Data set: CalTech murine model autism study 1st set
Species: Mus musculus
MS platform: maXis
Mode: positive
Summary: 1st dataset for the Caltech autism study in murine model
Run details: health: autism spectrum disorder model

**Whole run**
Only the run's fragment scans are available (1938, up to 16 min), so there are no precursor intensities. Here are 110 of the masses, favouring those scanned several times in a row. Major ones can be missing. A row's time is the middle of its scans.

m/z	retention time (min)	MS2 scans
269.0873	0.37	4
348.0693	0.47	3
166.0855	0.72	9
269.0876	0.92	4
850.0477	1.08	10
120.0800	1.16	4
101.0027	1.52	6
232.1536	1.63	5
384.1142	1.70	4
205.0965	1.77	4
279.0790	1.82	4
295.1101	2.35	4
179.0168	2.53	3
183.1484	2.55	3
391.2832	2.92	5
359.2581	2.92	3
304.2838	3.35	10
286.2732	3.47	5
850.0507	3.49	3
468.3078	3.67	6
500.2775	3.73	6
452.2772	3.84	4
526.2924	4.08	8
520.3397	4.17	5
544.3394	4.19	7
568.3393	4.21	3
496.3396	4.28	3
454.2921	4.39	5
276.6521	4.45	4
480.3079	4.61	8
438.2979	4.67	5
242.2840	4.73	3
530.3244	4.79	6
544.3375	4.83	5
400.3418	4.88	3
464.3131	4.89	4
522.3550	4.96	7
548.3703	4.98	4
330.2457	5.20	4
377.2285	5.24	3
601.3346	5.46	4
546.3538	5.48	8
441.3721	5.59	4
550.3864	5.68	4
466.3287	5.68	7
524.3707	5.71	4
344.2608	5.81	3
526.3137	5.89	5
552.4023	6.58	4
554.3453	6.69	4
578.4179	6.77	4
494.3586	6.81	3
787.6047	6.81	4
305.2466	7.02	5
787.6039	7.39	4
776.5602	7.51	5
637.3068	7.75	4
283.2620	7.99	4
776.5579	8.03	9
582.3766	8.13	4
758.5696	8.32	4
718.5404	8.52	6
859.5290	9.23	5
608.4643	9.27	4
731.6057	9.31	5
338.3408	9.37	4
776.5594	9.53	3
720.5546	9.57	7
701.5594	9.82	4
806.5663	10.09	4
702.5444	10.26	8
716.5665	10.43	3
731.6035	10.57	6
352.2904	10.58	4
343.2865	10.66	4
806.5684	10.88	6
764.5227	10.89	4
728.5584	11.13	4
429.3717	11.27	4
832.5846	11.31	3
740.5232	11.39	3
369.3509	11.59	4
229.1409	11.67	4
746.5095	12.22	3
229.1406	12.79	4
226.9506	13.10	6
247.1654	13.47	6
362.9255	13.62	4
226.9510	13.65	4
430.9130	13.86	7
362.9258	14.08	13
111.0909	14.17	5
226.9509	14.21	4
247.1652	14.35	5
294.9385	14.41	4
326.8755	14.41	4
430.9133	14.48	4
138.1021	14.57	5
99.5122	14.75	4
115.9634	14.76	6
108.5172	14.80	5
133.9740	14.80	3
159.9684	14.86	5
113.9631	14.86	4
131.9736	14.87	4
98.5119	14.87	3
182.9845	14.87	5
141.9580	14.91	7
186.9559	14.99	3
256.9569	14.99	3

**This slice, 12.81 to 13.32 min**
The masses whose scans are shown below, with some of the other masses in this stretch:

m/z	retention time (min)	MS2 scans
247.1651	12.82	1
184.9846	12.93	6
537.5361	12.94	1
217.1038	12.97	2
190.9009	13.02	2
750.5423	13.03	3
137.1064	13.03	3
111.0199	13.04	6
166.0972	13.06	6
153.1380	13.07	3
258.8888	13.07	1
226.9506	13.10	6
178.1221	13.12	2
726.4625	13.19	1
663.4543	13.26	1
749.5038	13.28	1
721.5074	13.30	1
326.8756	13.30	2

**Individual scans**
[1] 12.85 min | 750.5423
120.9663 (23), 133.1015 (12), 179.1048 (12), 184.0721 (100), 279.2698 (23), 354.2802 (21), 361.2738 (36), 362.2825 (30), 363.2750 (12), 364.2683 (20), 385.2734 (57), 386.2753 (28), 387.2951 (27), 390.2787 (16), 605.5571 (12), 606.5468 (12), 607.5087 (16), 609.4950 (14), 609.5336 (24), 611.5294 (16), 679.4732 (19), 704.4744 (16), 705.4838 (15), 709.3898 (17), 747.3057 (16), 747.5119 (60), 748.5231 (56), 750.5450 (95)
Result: Neutral losses: C2H7N to 705.4838. Best ion formula, uncertain: C43H77NO7P+. Confidence 0.65. Class: Glycerophospholipids.

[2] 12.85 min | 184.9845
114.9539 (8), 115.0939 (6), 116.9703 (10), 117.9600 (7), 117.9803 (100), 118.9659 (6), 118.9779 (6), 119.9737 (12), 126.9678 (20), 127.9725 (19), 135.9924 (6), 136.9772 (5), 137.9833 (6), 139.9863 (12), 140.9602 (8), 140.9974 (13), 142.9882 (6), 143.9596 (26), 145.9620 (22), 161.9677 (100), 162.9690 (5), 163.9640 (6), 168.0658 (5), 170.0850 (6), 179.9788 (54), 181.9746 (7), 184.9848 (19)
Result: Likely inorganic or metal-containing ion. Confidence 0.80.

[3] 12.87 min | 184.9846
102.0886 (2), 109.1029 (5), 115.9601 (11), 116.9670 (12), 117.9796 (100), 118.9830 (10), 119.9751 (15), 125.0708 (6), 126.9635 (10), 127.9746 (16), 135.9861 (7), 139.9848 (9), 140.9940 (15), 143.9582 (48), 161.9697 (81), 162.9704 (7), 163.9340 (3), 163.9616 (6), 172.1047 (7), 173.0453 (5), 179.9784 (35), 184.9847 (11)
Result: Likely inorganic or metal-containing ion. Confidence 0.80.

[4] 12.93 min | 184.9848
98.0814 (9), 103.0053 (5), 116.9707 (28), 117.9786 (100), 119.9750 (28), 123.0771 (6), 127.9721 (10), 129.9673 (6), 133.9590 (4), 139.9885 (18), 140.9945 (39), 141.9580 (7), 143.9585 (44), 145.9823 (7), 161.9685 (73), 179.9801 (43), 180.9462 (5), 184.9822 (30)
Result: Likely inorganic or metal-containing ion. Confidence 0.80.

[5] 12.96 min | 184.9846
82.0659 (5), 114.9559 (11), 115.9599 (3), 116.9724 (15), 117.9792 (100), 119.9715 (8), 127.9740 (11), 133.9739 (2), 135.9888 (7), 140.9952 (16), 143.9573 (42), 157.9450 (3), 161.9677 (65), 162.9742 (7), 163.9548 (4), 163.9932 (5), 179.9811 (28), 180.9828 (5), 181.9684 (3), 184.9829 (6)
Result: Likely inorganic or metal-containing ion. Confidence 0.80.

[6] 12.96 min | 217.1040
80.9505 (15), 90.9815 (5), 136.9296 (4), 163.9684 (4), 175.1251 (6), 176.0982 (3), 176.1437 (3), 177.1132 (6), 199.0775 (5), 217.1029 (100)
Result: Likely inorganic or metal-containing ion. A better scan would help confirm this. Confidence 0.76.

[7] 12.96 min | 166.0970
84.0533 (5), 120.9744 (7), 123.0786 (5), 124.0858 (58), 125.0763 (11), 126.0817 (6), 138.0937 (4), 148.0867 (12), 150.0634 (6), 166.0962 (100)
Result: Neutral losses: H2O to 148.0867, C2H2O to 124.0858. Ion C8H12N3O+, likely [M+H]+ of C8H11N3O; structure open. A better scan would help confirm this. Confidence 0.77.
Candidates for C8H11N3O [M+H]+, with the chance of each: N-(4,6-dimethylpyrimidin-2-yl)acetamide, CC(=O)Nc1nc(C)cc(C)n1, p=0.28; N-(2,4-diaminophenyl)acetamide, CC(=O)Nc1ccc(N)cc1N, p=0.04; none of these, p=0.68

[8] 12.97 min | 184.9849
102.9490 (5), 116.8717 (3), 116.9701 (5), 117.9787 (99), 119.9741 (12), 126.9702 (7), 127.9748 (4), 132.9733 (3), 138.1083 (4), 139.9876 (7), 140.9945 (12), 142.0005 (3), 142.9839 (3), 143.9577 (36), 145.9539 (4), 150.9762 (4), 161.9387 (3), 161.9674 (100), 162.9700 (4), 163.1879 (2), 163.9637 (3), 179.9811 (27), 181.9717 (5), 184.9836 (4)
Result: Likely inorganic or metal-containing ion. Confidence 0.80.

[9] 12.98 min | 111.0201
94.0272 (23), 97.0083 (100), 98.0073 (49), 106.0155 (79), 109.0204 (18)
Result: Ion C2H8O3P+, likely [M+H]+ of C2H7O3P; structure open.

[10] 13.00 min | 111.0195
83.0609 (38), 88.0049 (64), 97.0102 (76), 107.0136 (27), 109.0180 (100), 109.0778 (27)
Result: Composition C2H8O3P+; not identified further. A better scan would help confirm this.

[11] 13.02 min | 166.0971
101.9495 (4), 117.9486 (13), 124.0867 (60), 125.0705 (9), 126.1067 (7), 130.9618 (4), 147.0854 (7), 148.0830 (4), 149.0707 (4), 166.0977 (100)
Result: Ion C8H12N3O+, likely [M+H]+ of C8H11N3O; structure open. Confidence 0.95.
Candidates for C8H11N3O [M+H]+, with the chance of each: CC(=O)Nc1nc(N)ccc1C (in silico), p=0.05; CC(=O)Nc1ccc(C)c(N)n1 (in silico), p=0.04; CC(=O)Nc1cc(C)cc(N)n1 (in silico), p=0.04; none of these, p=0.87

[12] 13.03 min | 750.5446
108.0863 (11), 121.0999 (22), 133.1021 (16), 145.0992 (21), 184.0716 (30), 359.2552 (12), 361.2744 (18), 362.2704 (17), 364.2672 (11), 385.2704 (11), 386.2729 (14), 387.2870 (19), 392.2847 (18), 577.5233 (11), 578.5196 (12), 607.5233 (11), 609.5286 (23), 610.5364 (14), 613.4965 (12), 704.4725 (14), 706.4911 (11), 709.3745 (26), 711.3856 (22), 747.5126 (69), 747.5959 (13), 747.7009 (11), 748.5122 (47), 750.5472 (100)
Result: Neutral losses: C2H8NO4P to 609.5286. Best ion formula, uncertain: C43H77NO7P+.

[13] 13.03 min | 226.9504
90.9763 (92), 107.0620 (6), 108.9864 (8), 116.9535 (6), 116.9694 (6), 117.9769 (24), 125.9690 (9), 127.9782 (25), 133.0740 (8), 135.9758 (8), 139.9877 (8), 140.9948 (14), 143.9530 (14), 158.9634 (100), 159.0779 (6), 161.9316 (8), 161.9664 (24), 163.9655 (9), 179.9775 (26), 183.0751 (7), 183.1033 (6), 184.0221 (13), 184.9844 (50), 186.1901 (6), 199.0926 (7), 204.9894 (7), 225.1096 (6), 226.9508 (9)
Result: Likely salt cluster ion. Confidence 0.80.

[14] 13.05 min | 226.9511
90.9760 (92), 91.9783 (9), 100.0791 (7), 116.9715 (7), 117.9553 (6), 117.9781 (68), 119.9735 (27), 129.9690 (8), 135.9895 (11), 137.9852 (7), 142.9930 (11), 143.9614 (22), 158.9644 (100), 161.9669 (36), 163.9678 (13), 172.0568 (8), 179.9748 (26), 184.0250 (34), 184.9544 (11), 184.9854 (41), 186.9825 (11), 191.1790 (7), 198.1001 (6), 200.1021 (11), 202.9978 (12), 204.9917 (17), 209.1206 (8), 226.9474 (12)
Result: Likely salt cluster ion. A better scan would help confirm this. Confidence 0.78.

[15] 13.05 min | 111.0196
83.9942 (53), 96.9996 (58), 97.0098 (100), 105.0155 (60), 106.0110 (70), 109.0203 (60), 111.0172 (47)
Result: Composition C2H8O3P+; not identified further. A better scan would help confirm this.

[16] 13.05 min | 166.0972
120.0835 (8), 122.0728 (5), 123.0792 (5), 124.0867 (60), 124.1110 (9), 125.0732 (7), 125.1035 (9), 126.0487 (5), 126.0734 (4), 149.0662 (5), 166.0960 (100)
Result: Neutral losses: C2H2O to 124.0867. Ion C8H12N3O+, likely [M+H]+ of C8H11N3O; structure open. Confidence 0.74.
Candidates for C8H11N3O [M+H]+, with the chance of each: CC(=O)Nc1cc(C)cc(N)n1 (in silico), p=0.05; CC(=O)Nc1nc(N)ccc1C (in silico), p=0.03; CC(=O)Nc1ccc(C)c(N)n1 (in silico), p=0.03; none of these, p=0.89

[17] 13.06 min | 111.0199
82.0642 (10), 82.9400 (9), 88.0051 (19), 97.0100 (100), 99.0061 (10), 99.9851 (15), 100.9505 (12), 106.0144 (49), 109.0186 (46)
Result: Composition C2H8O3P+; not identified further. A better scan would help confirm this.

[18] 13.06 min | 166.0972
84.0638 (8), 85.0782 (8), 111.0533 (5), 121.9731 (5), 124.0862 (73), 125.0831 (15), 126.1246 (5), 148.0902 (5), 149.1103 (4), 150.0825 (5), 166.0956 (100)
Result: Neutral losses: C2H2O to 124.0862. Ion C8H12N3O+, likely [M+H]+ of C8H11N3O; structure open. A better scan would help confirm this. Confidence 0.79.
Candidates for C8H11N3O [M+H]+, with the chance of each: N-(4,6-dimethylpyrimidin-2-yl)acetamide, CC(=O)Nc1nc(C)cc(C)n1, p=0.10; none of these, p=0.90

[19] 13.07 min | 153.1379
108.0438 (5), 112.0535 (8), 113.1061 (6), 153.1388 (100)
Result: Best ion formula, uncertain: C9H17N2+.

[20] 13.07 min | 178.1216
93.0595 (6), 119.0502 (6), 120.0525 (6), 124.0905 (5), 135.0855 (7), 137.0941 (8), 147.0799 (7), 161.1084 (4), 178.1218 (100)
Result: Neutral losses: CH5N to 147.0799. Composition C11H16NO+; not identified further. A better scan would help confirm this.

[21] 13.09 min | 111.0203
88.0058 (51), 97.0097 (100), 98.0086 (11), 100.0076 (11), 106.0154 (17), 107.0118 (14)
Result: Best ion formula, uncertain: C2H8O3P+. A better scan would help confirm this.

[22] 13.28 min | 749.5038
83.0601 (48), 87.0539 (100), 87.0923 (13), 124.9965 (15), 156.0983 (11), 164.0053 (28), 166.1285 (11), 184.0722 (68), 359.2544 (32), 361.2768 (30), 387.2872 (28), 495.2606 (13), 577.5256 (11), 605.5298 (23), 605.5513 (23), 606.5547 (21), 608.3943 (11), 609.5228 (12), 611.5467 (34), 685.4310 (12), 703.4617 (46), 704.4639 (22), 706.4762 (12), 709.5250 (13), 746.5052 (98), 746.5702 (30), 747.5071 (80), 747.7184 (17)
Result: Neutral losses: C2H6O to 703.4617. By mass alone: 87.0923 C4H11N2+, 87.0539 C3H7N2O+, 83.0601 C4H7N2+. No confident formula. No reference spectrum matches.

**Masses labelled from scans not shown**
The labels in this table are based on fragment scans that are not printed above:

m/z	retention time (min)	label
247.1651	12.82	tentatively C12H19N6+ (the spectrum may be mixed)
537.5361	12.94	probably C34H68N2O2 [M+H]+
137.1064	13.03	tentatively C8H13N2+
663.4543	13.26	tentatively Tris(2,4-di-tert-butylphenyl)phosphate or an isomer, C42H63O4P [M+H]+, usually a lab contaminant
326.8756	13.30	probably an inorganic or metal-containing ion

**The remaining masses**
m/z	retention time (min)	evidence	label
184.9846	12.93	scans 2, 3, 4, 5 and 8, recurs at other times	probably an inorganic or metal-containing ion (perhaps background, or a peak's tail)
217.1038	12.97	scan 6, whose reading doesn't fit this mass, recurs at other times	no label (perhaps background, or a peak's tail)
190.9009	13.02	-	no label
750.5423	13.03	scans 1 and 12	tentatively C43H77NO7P+
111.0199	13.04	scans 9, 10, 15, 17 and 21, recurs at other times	probably C2H7O3P [M+H]+ (perhaps background, or a peak's tail)
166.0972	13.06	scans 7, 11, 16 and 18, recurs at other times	probably C8H11N3O [M+H]+ (perhaps background, or a peak's tail)
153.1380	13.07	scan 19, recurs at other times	tentatively C9H17N2+ (perhaps background, or a peak's tail)
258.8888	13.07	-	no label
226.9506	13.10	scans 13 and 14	probably a salt cluster ion
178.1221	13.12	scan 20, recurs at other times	probably C11H16NO+ (perhaps background, or a peak's tail)
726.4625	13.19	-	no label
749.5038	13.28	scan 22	no label
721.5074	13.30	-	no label